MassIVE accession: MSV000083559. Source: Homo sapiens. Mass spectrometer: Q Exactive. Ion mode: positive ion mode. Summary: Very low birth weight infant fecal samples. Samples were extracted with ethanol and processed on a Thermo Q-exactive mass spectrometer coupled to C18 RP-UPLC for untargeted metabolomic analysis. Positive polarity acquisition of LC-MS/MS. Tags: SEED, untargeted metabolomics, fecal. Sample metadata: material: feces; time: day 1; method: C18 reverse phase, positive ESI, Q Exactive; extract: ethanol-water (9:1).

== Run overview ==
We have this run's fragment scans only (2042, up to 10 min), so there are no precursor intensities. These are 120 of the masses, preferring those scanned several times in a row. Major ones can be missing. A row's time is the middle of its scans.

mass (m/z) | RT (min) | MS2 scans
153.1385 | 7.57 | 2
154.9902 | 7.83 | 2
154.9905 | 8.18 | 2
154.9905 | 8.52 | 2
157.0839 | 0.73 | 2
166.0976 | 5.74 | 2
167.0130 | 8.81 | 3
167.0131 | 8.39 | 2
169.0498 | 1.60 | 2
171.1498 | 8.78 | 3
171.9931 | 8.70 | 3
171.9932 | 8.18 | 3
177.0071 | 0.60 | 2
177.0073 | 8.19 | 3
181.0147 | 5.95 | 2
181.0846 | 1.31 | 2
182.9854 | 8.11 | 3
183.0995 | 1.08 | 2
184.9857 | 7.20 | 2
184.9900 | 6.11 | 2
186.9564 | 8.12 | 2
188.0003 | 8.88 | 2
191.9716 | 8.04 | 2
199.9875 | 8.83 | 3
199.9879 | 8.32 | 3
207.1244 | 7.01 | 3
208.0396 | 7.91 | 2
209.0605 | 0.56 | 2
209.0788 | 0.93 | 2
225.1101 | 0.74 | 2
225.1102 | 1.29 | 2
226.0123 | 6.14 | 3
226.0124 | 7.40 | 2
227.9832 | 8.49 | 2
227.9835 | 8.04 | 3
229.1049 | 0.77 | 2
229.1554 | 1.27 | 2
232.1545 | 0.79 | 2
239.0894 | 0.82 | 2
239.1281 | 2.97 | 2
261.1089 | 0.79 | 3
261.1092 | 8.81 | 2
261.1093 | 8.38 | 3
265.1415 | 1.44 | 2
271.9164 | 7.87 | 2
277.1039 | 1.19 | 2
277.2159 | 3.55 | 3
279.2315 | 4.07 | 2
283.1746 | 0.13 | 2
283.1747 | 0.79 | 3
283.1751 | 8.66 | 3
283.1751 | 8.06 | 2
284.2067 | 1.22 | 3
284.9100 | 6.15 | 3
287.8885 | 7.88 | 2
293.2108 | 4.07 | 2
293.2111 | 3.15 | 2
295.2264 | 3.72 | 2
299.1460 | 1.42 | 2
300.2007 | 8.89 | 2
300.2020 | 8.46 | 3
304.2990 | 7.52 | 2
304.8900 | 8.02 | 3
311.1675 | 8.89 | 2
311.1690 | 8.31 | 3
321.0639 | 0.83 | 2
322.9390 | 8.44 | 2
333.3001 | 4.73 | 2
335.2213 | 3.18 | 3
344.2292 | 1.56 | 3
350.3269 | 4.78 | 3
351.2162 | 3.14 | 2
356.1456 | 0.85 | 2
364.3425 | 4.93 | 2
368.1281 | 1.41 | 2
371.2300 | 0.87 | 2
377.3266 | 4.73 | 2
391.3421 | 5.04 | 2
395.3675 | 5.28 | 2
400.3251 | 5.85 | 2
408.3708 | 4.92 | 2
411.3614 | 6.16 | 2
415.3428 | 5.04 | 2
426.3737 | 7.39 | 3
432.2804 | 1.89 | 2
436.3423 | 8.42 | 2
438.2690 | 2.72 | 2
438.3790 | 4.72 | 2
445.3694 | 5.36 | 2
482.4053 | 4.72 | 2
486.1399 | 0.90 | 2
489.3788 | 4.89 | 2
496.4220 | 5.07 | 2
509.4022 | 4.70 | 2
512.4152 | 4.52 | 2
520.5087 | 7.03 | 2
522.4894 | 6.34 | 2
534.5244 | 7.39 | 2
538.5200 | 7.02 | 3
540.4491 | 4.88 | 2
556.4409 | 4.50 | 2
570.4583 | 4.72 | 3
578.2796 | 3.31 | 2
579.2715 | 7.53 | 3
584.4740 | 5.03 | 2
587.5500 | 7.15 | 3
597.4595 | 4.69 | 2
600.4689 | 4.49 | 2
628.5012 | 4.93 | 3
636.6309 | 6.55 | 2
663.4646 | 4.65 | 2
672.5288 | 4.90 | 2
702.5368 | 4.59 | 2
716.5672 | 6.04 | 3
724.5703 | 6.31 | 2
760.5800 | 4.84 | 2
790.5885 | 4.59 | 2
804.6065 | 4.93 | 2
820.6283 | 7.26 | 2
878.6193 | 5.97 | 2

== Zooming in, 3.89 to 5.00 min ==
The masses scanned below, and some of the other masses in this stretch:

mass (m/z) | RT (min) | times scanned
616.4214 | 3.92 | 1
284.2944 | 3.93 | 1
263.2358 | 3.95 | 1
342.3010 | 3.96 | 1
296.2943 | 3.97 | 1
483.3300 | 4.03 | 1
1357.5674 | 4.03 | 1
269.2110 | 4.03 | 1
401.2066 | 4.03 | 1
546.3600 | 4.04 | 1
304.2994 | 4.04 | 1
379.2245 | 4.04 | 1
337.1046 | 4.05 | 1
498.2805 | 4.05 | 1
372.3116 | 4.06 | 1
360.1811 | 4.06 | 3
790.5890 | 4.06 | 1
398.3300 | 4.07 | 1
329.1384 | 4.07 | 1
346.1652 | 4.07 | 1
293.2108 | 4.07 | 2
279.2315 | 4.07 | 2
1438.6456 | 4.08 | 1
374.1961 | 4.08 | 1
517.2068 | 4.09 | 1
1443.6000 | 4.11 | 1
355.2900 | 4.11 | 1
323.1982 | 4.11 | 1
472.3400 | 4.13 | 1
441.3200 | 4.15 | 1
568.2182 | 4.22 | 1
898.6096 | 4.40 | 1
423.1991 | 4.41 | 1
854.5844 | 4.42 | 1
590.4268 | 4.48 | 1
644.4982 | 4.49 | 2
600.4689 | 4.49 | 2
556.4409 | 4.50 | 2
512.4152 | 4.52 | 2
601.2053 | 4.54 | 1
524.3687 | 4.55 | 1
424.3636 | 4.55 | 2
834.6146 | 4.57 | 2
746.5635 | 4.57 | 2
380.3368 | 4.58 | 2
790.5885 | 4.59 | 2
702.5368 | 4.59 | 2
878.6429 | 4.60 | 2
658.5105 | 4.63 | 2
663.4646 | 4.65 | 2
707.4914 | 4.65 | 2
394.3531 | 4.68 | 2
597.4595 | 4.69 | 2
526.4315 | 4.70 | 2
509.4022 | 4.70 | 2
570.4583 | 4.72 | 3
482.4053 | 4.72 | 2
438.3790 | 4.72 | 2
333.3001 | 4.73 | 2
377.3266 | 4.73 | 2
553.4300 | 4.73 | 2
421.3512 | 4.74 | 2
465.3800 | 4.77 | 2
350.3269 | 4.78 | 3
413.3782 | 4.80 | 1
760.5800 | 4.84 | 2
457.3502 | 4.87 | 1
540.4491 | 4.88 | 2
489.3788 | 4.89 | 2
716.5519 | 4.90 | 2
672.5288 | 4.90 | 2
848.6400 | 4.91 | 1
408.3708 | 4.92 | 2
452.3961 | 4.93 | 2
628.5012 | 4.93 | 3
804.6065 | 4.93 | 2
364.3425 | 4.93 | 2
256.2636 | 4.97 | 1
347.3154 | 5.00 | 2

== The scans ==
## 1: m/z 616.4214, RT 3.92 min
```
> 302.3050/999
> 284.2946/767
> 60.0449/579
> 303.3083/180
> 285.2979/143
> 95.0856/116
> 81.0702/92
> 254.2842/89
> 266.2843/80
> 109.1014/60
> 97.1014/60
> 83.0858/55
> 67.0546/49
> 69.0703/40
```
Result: Small ions: 109.1014 C8H13+, 97.1014 C7H13+, 95.0856 C7H11+, 83.0858 C6H11+, 81.0702 C6H9+, 60.0449 C2H6NO+. Formula candidates: C36H58NO7+ 0.38.

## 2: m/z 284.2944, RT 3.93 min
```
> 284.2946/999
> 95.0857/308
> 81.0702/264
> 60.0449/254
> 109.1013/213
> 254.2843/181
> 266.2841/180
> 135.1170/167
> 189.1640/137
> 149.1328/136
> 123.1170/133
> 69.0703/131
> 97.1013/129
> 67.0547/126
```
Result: The ion is C18H38NO+. Possibly formed in the source. (p = 0.99).
Assigned peaks:
  284.2946: C18H38NO+ (precursor)
  266.2841: C18H36N+ loss of H2O
  254.2843: C17H36N+ loss of CH2O
  149.1328: C11H17+
  135.1170: C10H15+
  123.1170: C9H15+
  109.1013: C8H13+
  97.1013: C7H13+ loss of C11H25NO
  95.0857: C7H11+
  81.0702: C6H9+
  69.0703: C5H9+
  67.0547: C5H7+
  60.0449: C2H6NO+

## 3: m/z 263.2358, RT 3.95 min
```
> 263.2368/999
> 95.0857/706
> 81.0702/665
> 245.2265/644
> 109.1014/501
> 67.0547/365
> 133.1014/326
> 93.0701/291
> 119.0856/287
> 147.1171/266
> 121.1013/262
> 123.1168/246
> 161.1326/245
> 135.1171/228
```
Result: Level 2: 2,4,6-Tri-tert-butylphenol | C18H30O | [M+H]+ | CC(C)(C)c1cc(C(C)(C)C)c(O)c(C(C)(C)C)c1.
Assigned peaks:
  263.2368: C18H31O+ (precursor)
  245.2265: C18H29+ loss of H2O
  161.1326: C12H17+ loss of C6H14O
  147.1171: C11H15+ loss of C7H16O
  135.1171: C10H15+ loss of C8H16O
  133.1014: C10H13+ loss of C8H18O
  123.1168: C9H15+ loss of C9H16O
  121.1013: C9H13+ loss of C9H18O
  119.0856: C9H11+ loss of C9H20O
  109.1014: C8H13+ loss of C10H18O
  95.0857: C7H11+ loss of C11H20O
  93.0701: C7H9+ loss of C11H22O
  81.0702: C6H9+ loss of C12H22O
  67.0547: C5H7+ loss of C13H24O

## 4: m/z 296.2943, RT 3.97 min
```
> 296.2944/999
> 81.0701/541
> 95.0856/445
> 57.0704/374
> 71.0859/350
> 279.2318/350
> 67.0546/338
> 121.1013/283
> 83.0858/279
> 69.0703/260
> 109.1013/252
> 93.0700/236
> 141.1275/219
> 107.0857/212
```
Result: The ion is C19H38NO+. (p = 1.00).
Assigned peaks:
  296.2944: C19H38NO+ (precursor)
  141.1275: C9H17O+ loss of C10H21N
  121.1013: C9H13+
  109.1013: C8H13+ loss of C11H25NO
  107.0857: C8H11+
  95.0856: C7H11+
  93.0700: C7H9+
  83.0858: C6H11+
  81.0701: C6H9+
  71.0859: C5H11+
  69.0703: C5H9+
  67.0546: C5H7+
  57.0704: C4H9+

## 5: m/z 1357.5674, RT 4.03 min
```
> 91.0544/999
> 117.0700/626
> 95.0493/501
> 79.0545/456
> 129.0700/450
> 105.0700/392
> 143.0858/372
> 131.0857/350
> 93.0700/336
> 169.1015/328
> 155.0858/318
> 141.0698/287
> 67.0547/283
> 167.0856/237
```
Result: Small ions: 169.1015 C13H13+, 155.0858 C12H11+, 143.0858 C11H11+, 141.0698 C11H9+, 131.0857 C10H11+, 129.0700 C10H9+, 117.0700 C9H9+, 105.0700 C8H9+, 93.0700 C7H9+, 91.0544 C7H7+, 79.0545 C6H7+, 67.0547 C5H7+.

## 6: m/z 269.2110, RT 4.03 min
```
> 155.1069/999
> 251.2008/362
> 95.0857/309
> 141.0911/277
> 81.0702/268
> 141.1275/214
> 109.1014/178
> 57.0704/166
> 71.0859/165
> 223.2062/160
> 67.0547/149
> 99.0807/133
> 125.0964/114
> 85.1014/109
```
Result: A weak lead: FA 16:2;O, C16H28O3, [M+H]+. (p = 0.53).
Assigned peaks:
  251.2008: C16H27O2+ loss of H2O
  223.2062: C15H27O+ loss of CH2O2
  155.1069: C9H15O2+ loss of C7H14O
  141.1275: C9H17O+ loss of C7H12O2
  141.0911: C8H13O2+ loss of C8H16O
  125.0964: C8H13O+ loss of C8H16O2
  109.1014: C8H13+ loss of C8H16O3
  99.0807: C6H11O+ loss of C10H18O2
  95.0857: C7H11+ loss of C9H18O3
  85.1014: C6H13+ loss of C10H16O3
  81.0702: C6H9+ loss of C10H20O3
  71.0859: C5H11+ loss of C11H18O3
  67.0547: C5H7+
  57.0704: C4H9+

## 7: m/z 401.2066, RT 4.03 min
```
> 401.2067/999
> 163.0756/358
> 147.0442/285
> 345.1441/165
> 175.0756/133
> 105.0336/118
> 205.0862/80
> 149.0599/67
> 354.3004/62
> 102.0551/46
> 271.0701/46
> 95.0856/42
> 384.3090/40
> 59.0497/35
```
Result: Best ion formula, uncertain: C22H29N2O5+. This spectrum alone may not be enough to confirm it. (p = 0.56).
Candidates for C22H28N2O5 [M+H]+, with the chance of each:
  12% O=C(CCc1ccc(O)cc1)NCCCCNC(=O)CCc1ccc(O)c(O)c1 (in silico)
  88% none of these
Assigned peaks:
  401.2067: C22H29N2O5+ (precursor)
  345.1441: C18H21N2O5+ loss of C4H8
  271.0701: C14H11N2O4+ loss of C8H18O
  205.0862: C12H13O3+ loss of C10H16N2O2
  175.0756: C11H11O2+
  163.0756: C10H11O2+
  149.0599: C9H9O2+
  147.0442: C9H7O2+
  105.0336: C7H5O+
  102.0551: C4H8NO2+
  95.0856: C7H11+
  59.0497: C3H7O+

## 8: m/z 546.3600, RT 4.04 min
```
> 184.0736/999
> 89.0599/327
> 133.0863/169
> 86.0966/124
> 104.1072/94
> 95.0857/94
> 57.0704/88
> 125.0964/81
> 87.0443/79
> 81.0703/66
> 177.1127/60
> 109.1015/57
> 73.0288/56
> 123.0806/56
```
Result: Best ion formula, uncertain: C28H53NO7P+. A better scan would help confirm this. (p = 0.81).
Assigned peaks:
  184.0736: C5H15NO4P+
  125.0964: C8H13O+
  123.0806: C8H11O+
  109.1015: C8H13+
  104.1072: C5H14NO+
  95.0857: C7H11+
  87.0443: C4H7O2+
  86.0966: C5H12N+
  81.0703: C6H9+
  73.0288: C3H5O2+
  57.0704: C4H9+

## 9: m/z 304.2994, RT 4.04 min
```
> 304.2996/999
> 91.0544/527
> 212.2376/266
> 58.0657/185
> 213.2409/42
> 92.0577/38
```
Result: [M]+ of C21H38N; a weak lead is Benzododecinium, CCCCCCCCCCCC[N+](C)(C)Cc1ccccc1 or something close to it. (p = 0.55). Likely class: Benzene and substituted derivatives.
Assigned peaks:
  304.2996: C21H38N+ (precursor)
  212.2376: C14H30N+ loss of C7H8
  91.0544: C7H7+
  58.0657: C3H8N+

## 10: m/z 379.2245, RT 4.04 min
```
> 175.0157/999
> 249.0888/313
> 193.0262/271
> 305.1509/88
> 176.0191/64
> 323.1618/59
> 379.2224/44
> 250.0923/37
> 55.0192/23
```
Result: No confident match or formula.

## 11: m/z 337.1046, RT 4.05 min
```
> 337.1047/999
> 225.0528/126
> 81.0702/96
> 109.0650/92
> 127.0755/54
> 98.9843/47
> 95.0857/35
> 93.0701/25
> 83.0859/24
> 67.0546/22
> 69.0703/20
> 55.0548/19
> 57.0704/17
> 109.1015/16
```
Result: Ion C18H18NaO5+, likely [M+Na]+ of C18H18O5; structure open. A better scan would help confirm this. (p = 0.84).
Assigned peaks:
  337.1047: C18H18NaO5+ (precursor)
  225.0528: C12H10NaO3+ loss of C6H8O2
  127.0755: C7H11O2+
  109.1015: C8H13+
  109.0650: C7H9O+
  95.0857: C7H11+
  93.0701: C7H9+
  83.0859: C6H11+
  81.0702: C6H9+
  69.0703: C5H9+
  67.0546: C5H7+
  57.0704: C4H9+
  55.0548: C4H7+

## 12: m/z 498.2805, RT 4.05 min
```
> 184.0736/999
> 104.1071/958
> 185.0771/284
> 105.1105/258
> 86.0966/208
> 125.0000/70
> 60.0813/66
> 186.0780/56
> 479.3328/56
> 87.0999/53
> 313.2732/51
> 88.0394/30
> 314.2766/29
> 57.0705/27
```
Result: Likely the lipid LPS 16:0 (C22H44NO9P, [M+H]+). (p = 0.70).
Assigned peaks:
  313.2732: C19H37O3+ loss of C3H8NO6P
  184.0736: C5H15NO4P+
  125.0000: C2H6O4P+
  104.1071: C5H14NO+
  86.0966: C5H12N+
  60.0813: C3H10N+

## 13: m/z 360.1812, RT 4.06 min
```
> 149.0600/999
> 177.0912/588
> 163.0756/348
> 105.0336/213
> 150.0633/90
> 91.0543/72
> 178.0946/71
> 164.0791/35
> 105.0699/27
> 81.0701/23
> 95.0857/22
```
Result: Ion C20H26NO5+, likely [M+NH4]+ of C20H22O5; structure open. (p = 0.87).
Candidates for C20H22O5 [M+NH4]+, with the chance of each:
  5% Di(propylene glycol) dibenzoate, CC(COCC(C)OC(=O)c1ccccc1)OC(=O)c1ccccc1
  5% O=C(CCc1ccccc1)OCCOCCOC(=O)c1ccccc1 (in silico)
  90% none of these
Assigned peaks:
  177.0912: C11H13O2+ loss of C9H13NO3
  163.0756: C10H11O2+ loss of C10H15NO3
  149.0600: C9H9O2+
  105.0336: C7H5O+
  91.0543: C7H7+

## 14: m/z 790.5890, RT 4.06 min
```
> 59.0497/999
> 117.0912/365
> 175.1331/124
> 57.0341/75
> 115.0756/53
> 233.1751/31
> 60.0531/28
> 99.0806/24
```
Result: [M+NH4]+ of C39H80O14, probably CC(O)COC(C)COC(C)COC(C)COC(C)COC(C)COC(C)COC(C)COC(C)COC(C)COC(C)COC(C)COC(C)CO. (p = 0.77).
Candidates for C39H80O14 [M+NH4]+, with the chance of each:
  77% CC(O)COC(C)COC(C)COC(C)COC(C)COC(C)COC(C)COC(C)COC(C)COC(C)COC(C)COC(C)COC(C)CO
  23% none of these
Assigned peaks:
  175.1331: C9H19O3+
  117.0912: C6H13O2+
  115.0756: C6H11O2+
  59.0497: C3H7O+
  57.0341: C3H5O+

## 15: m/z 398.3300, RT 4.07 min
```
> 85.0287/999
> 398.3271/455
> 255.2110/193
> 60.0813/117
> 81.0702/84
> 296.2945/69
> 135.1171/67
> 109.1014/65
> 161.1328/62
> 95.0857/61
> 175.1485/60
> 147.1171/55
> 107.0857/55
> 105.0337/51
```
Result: Small ions: 161.1328 C12H17+, 147.1171 C11H15+, 135.1171 C10H15+, 109.1014 C8H13+, 107.0857 C8H11+, 95.0857 C7H11+, 85.0287 C4H5O2+, 81.0702 C6H9+, 60.0813 C3H10N+.

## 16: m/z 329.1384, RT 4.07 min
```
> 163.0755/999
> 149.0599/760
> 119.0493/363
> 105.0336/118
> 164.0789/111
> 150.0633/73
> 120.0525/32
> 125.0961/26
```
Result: [M+H]+ of C19H20O5; best candidate, uncertain: 2-(2-benzoyloxyethoxy)ethyl 4-methylbenzoate, Cc1ccc(C(=O)OCCOCCOC(=O)c2ccccc2)cc1. (p = 0.62). Likely class: Benzene and substituted derivatives.
Candidates for C19H20O5 [M+H]+, with the chance of each:
  62% 2-(2-benzoyloxyethoxy)ethyl 4-methylbenzoate, Cc1ccc(C(=O)OCCOCCOC(=O)c2ccccc2)cc1
  38% none of these
Assigned peaks:
  163.0755: C10H11O2+ loss of C9H10O3
  149.0599: C9H9O2+ loss of C10H12O3
  119.0493: C8H7O+
  105.0336: C7H5O+

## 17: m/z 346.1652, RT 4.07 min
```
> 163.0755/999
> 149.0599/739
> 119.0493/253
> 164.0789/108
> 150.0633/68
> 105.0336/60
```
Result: Comes out with scan 16, and together they fit one molecule, C19H20O5, as [M+H]+ there and [M+NH4]+ here. [M+NH4]+ of C19H20O5; a weak lead is 2-(2-benzoyloxyethoxy)ethyl 4-methylbenzoate, Cc1ccc(C(=O)OCCOCCOC(=O)c2ccccc2)cc1 or something close to it. (p = 0.51). Likely class: Benzene and substituted derivatives.
Candidates for C19H20O5 [M+NH4]+, with the chance of each:
  39% 2-(2-benzoyloxyethoxy)ethyl 4-methylbenzoate, Cc1ccc(C(=O)OCCOCCOC(=O)c2ccccc2)cc1
  4% Cc1cccc(C(=O)OCCOCCOC(=O)c2ccccc2)c1 (in silico)
  57% none of these
Assigned peaks:
  163.0755: C10H11O2+ loss of C9H13NO3
  149.0599: C9H9O2+ loss of C10H15NO3
  119.0493: C8H7O+
  105.0336: C7H5O+

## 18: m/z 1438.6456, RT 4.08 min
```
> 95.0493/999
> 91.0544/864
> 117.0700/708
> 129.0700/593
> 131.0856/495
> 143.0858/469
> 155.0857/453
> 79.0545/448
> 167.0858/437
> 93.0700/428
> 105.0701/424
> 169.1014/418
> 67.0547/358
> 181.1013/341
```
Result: Small ions: 169.1014 C13H13+, 155.0857 C12H11+, 143.0858 C11H11+, 131.0856 C10H11+, 129.0700 C10H9+, 117.0700 C9H9+, 105.0701 C8H9+, 93.0700 C7H9+, 91.0544 C7H7+, 79.0545 C6H7+, 67.0547 C5H7+.

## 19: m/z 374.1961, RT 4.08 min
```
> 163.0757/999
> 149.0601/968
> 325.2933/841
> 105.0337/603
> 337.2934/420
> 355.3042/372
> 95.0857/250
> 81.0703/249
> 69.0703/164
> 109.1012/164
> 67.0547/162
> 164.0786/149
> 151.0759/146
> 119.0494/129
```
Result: Ion C21H28NO5+, likely [M+NH4]+ of C21H24O5; structure open. (p = 0.88).
Assigned peaks:
  163.0757: C10H11O2+
  151.0759: C9H11O2+
  149.0601: C9H9O2+
  119.0494: C8H7O+
  109.1012: C8H13+
  105.0337: C7H5O+
  95.0857: C7H11+
  81.0703: C6H9+
  69.0703: C5H9+
  67.0547: C5H7+

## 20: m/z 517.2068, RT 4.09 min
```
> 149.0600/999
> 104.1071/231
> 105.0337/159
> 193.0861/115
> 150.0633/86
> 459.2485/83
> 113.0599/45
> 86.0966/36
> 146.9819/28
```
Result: Best ion formula, uncertain: C27H33O10+. (p = 0.90). Likely class: Benzene and substituted derivatives.
Candidates for C27H32O10 [M+H]+, with the chance of each:
  15% O=C(CCCC(=O)OCCOCCOC(=O)c1ccccc1)OCCOCCOC(=O)c1ccccc1 (in silico)
  3% CC(C)(C(=O)OCCOCCOC(=O)c1ccccc1)C(=O)OCCOCCOC(=O)c1ccccc1 (in silico)
  82% none of these
Assigned peaks:
  193.0861: C11H13O3+
  149.0600: C9H9O2+
  113.0599: C6H9O2+
  105.0337: C7H5O+

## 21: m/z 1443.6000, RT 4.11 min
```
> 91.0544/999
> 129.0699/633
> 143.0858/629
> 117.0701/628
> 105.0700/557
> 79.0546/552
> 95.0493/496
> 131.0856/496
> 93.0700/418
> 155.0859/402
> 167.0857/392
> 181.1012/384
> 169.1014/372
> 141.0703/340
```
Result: Small ions: 169.1014 C13H13+, 155.0859 C12H11+, 143.0858 C11H11+, 141.0703 C11H9+, 131.0856 C10H11+, 129.0699 C10H9+, 117.0701 C9H9+, 105.0700 C8H9+, 93.0700 C7H9+, 91.0544 C7H7+, 79.0546 C6H7+.

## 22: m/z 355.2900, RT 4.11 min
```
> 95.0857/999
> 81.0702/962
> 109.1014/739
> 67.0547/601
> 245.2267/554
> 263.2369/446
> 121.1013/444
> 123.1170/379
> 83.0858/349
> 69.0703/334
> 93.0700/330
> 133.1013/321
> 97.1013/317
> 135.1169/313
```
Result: Small ions: 135.1169 C10H15+, 133.1013 C10H13+, 123.1170 C9H15+, 121.1013 C9H13+, 109.1014 C8H13+, 97.1013 C7H13+, 95.0857 C7H11+, 93.0700 C7H9+, 83.0858 C6H11+, 81.0702 C6H9+, 69.0703 C5H9+, 67.0547 C5H7+.

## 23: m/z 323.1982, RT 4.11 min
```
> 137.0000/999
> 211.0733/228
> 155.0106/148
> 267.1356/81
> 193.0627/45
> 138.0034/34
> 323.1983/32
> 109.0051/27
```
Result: [M+H]+ of C15H31O5P, probably butyl 3-dibutoxyphosphorylpropanoate, CCCCOC(=O)CCP(=O)(OCCCC)OCCCC. (p = 0.73). Likely class: Organic phosphonic acids and derivatives.
Candidates for C15H31O5P [M+H]+, with the chance of each:
  73% butyl 3-dibutoxyphosphorylpropanoate, CCCCOC(=O)CCP(=O)(OCCCC)OCCCC
  27% none of these
Assigned peaks:
  323.1983: C15H32O5P+ (precursor)
  267.1356: C11H24O5P+ loss of C4H8
  211.0733: C7H16O5P+ loss of C8H16
  193.0627: C7H14O4P+ loss of C8H18O
  155.0106: C3H8O5P+ loss of C12H24
  137.0000: C3H6O4P+ loss of C12H26O

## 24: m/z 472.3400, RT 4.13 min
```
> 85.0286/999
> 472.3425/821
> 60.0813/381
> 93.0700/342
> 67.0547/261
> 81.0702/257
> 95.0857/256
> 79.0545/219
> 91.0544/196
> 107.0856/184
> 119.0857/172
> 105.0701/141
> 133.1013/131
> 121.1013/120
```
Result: The ion is C29H46NO4+. (p = 1.00). Likely class: Fatty Acyls.
Assigned peaks:
  472.3425: C29H46NO4+ (precursor)
  133.1013: C10H13+
  121.1013: C9H13+
  119.0857: C9H11+
  107.0856: C8H11+
  105.0701: C8H9+
  95.0857: C7H11+
  93.0700: C7H9+
  91.0544: C7H7+
  85.0286: C4H5O2+
  81.0702: C6H9+
  79.0545: C6H7+
  67.0547: C5H7+
  60.0813: C3H10N+

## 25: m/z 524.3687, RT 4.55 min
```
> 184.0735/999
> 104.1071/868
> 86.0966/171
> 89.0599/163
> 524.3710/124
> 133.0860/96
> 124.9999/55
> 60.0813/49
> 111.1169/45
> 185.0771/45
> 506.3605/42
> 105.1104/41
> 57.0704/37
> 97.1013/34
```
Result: Lipid: LPC 18:0 (C26H54NO7P, [M+H]+).
Assigned peaks:
  524.3710: C26H55NO7P+ (precursor)
  506.3605: C26H53NO6P+ loss of H2O
  184.0735: C5H15NO4P+
  124.9999: C2H6O4P+
  111.1169: C8H15+
  104.1071: C5H14NO+
  86.0966: C5H12N+
  60.0813: C3H10N+

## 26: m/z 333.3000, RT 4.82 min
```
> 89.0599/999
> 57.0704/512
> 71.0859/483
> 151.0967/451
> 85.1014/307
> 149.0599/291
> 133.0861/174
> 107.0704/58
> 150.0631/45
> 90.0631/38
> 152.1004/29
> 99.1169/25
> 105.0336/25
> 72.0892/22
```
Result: [M+H]+ of C19H40O4; a weak lead is 2-[2-(2-tridecoxyethoxy)ethoxy]ethanol, CCCCCCCCCCCCCOCCOCCOCCO or something close to it. (p = 0.65). Likely class: Organooxygen compounds.
Assigned peaks:
  151.0967: C6H15O4+ loss of C13H26
  107.0704: C4H11O3+
  85.1014: C6H13+
  71.0859: C5H11+
  57.0704: C4H9+

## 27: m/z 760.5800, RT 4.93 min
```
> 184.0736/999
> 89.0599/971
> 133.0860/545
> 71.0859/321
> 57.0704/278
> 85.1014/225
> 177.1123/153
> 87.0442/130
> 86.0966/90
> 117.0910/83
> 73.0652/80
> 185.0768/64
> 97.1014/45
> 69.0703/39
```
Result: Small ions: 89.0599 C4H9O2+, 87.0442 C4H7O2+, 86.0966 C5H12N+, 85.1014 C6H13+, 71.0859 C5H11+, 57.0704 C4H9+. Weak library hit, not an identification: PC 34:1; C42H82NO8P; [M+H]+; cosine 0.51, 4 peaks.

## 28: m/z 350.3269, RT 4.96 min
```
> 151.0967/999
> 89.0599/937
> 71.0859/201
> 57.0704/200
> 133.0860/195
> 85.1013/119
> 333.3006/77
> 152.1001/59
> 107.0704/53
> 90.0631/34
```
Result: Appears at about the same time as scan 26, and together they fit one molecule, C19H40O4, as [M+H]+ there and [M+NH4]+ here. [M+NH4]+ of C19H40O4; a weak lead is 2-[2-(2-tridecoxyethoxy)ethoxy]ethanol, CCCCCCCCCCCCCOCCOCCOCCO or something close to it. (p = 0.59). Likely class: Organooxygen compounds.
Assigned peaks:
  333.3006: C19H41O4+ loss of NH3
  151.0967: C6H15O4+ loss of C13H29N
  107.0704: C4H11O3+
  85.1013: C6H13+
  71.0859: C5H11+
  57.0704: C4H9+

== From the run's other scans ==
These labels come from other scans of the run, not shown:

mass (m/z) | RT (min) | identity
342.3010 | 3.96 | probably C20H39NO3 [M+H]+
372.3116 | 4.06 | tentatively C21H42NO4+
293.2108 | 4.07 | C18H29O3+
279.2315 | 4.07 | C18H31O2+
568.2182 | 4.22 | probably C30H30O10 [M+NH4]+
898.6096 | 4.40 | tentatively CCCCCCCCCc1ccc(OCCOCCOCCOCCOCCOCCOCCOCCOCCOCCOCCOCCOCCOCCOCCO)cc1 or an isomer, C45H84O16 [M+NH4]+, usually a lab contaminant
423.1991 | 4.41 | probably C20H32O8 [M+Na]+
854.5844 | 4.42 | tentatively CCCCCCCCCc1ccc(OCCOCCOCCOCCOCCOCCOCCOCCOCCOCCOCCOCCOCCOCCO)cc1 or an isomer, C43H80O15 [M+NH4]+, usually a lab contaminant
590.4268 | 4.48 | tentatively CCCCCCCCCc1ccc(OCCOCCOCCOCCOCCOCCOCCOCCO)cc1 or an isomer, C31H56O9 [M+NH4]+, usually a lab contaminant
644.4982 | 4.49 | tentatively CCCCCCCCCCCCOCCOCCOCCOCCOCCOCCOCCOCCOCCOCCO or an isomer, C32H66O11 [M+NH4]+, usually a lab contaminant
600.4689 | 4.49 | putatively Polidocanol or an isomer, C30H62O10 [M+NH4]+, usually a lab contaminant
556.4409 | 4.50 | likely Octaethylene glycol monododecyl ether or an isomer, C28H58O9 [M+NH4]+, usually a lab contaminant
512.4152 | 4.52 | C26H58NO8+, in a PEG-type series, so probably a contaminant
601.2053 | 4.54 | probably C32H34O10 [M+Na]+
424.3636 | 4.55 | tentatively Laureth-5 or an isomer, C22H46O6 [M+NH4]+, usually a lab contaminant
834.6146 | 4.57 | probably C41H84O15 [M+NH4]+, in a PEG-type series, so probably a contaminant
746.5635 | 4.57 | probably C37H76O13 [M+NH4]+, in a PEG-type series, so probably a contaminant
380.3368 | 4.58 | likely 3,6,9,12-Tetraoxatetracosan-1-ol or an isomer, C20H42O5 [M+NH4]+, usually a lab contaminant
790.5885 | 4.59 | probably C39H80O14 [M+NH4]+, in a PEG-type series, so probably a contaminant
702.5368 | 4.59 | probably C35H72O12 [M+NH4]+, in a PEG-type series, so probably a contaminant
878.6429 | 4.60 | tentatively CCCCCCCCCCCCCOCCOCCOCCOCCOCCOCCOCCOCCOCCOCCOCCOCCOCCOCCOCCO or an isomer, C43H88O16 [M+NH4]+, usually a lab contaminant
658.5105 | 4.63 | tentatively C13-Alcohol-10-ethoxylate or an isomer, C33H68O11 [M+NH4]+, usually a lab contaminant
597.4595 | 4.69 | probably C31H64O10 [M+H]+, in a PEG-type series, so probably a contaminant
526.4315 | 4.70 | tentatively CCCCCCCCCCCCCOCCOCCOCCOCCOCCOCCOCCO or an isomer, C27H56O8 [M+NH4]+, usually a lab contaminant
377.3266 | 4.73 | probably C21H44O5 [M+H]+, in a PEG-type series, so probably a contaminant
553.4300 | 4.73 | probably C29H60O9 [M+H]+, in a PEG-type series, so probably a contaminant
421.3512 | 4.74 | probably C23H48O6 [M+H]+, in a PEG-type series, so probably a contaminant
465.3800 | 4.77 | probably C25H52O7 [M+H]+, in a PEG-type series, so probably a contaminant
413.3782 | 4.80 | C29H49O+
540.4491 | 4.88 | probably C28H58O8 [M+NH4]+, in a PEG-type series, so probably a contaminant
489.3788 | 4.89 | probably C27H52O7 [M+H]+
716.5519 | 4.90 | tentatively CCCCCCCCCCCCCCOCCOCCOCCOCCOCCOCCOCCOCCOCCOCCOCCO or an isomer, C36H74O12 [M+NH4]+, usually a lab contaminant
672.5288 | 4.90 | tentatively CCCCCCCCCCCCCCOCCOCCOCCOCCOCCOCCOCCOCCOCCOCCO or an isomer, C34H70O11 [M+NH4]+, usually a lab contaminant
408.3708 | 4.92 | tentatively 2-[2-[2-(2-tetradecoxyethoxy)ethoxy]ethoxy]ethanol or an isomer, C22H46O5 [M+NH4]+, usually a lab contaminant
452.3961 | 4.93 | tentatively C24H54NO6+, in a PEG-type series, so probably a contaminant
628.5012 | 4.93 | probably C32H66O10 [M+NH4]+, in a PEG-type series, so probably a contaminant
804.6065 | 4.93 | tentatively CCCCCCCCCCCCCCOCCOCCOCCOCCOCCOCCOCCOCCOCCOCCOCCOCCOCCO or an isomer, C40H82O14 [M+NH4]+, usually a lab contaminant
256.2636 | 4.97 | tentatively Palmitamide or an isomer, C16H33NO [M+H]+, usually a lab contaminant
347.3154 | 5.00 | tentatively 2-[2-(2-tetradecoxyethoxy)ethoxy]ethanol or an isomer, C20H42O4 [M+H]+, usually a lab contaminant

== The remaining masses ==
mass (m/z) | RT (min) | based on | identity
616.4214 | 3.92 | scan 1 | unknown
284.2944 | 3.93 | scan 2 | C18H38NO+
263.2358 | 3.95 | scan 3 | putatively 2,4,6-Tri-tert-butylphenol, C18H30O [M+H]+, usually a lab contaminant
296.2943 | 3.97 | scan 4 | C19H38NO+
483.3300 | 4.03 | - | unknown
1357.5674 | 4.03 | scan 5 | unknown
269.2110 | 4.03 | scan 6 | tentatively FA 16:2;O, C16H28O3 [M+H]+
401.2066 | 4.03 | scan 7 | tentatively C22H29N2O5+
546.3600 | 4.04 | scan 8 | tentatively C28H53NO7P+
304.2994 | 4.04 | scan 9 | tentatively Benzododecinium or an isomer, C21H38N [M]+, usually a lab contaminant
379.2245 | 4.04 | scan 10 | unknown
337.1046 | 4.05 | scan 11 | probably C18H18O5 [M+Na]+
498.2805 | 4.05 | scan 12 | likely LPS 16:0, C22H44NO9P [M+H]+
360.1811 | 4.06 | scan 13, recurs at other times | probably C20H22O5 [M+NH4]+ (perhaps background, or a peak's tail)
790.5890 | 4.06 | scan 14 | likely CC(O)COC(C)COC(C)COC(C)COC(C)COC(C)COC(C)COC(C)COC(C)COC(C)COC(C)COC(C)COC(C)CO, C39H80O14 [M+NH4]+, usually a lab contaminant
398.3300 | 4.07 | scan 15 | unknown
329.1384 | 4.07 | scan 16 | tentatively 2-(2-benzoyloxyethoxy)ethyl 4-methylbenzoate, C19H20O5 [M+H]+, usually a lab contaminant
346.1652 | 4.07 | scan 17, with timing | probably [M+NH4]+ of the molecule that gives 329.1384 (tentatively 2-(2-benzoyloxyethoxy)ethyl 4-methylbenzoate), usually a lab contaminant
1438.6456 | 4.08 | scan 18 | unknown
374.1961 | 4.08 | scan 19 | probably C21H24O5 [M+NH4]+
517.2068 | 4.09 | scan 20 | tentatively C27H33O10+
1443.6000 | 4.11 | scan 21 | unknown
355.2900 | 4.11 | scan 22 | unknown
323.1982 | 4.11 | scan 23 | likely butyl 3-dibutoxyphosphorylpropanoate, C15H31O5P [M+H]+, usually a lab contaminant
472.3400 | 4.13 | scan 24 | C29H46NO4+
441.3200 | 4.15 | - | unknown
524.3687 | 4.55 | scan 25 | LPC 18:0, C26H54NO7P [M+H]+
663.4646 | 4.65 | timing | probably [M+Na]+ of the molecule that gives 658.5105 (tentatively C13-Alcohol-10-ethoxylate or an isomer), usually a lab contaminant
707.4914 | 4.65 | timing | probably [M+Na]+ of the molecule that gives 702.5368 (C35H72O12), in a PEG-type series, so probably a contaminant
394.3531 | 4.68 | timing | probably [M+NH4]+ of the molecule that gives 377.3266 (C21H44O5), in a PEG-type series, so probably a contaminant
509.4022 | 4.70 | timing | probably [M+H]+ of the molecule that gives 526.4315 (tentatively CCCCCCCCCCCCCOCCOCCOCCOCCOCCOCCOCCO or an isomer), usually a lab contaminant
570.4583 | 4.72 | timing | probably [M+NH4]+ of the molecule that gives 553.4300 (C29H60O9), in a PEG-type series, so probably a contaminant
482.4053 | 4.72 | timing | probably [M+NH4]+ of the molecule that gives 465.3800 (C25H52O7), in a PEG-type series, so probably a contaminant
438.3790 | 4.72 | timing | probably [M+NH4]+ of the molecule that gives 421.3512 (C23H48O6), in a PEG-type series, so probably a contaminant
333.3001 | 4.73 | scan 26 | tentatively 2-[2-(2-tridecoxyethoxy)ethoxy]ethanol or an isomer, C19H40O4 [M+H]+, usually a lab contaminant
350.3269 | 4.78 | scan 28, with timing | probably [M+NH4]+ of the molecule that gives 333.3001 (tentatively 2-[2-(2-tridecoxyethoxy)ethoxy]ethanol or an isomer), usually a lab contaminant
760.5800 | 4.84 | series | likely a PEG-type polymer or detergent, in a series with steps of C2H4O
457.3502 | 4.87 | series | likely a PEG-type polymer or detergent, in a series with steps of C2H4O
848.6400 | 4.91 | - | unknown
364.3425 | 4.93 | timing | probably [M+NH4]+ of the molecule that gives 347.3154 (tentatively 2-[2-(2-tetradecoxyethoxy)ethoxy]ethanol or an isomer), usually a lab contaminant

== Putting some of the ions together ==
- At 4.07 min, 2 masses probably come from one molecule, tentatively 2-(2-benzoyloxyethoxy)ethyl 4-methylbenzoate (C19H20O5), usually a lab contaminant: 329.1384 [M+H]+ and 346.1652 [M+NH4]+.
- At 4.59 min, 2 masses probably come from one molecule, C35H72O12, in a PEG-type series, so probably a contaminant: 702.5368 [M+NH4]+ and 707.4914 [M+Na]+.
- At 4.63 min, 2 masses probably come from one molecule, tentatively C13-Alcohol-10-ethoxylate or an isomer (C33H68O11), usually a lab contaminant: 658.5105 [M+NH4]+ and 663.4646 [M+Na]+.
- At 4.70 min, 2 masses probably come from one molecule, tentatively CCCCCCCCCCCCCOCCOCCOCCOCCOCCOCCOCCO or an isomer (C27H56O8), usually a lab contaminant: 526.4315 [M+NH4]+ and 509.4022 [M+H]+.
- At 4.73 min, 2 masses probably come from one molecule, tentatively 2-[2-(2-tridecoxyethoxy)ethoxy]ethanol or an isomer (C19H40O4), usually a lab contaminant: 333.3001 [M+H]+ and 350.3269 [M+NH4]+.
- At 4.73 min, 2 masses probably come from one molecule, C21H44O5, in a PEG-type series, so probably a contaminant: 377.3266 [M+H]+ and 394.3531 [M+NH4]+.
- At 4.73 min, 2 masses probably come from one molecule, C29H60O9, in a PEG-type series, so probably a contaminant: 553.4300 [M+H]+ and 570.4583 [M+NH4]+.
- At 4.74 min, 2 masses probably come from one molecule, C23H48O6, in a PEG-type series, so probably a contaminant: 421.3512 [M+H]+ and 438.3790 [M+NH4]+.
- At 4.77 min, 2 masses probably come from one molecule, C25H52O7, in a PEG-type series, so probably a contaminant: 465.3800 [M+H]+ and 482.4053 [M+NH4]+.
- At 5.00 min, 2 masses probably come from one molecule, tentatively 2-[2-(2-tetradecoxyethoxy)ethoxy]ethanol or an isomer (C20H42O4), usually a lab contaminant: 347.3154 [M+H]+ and 364.3425 [M+NH4]+.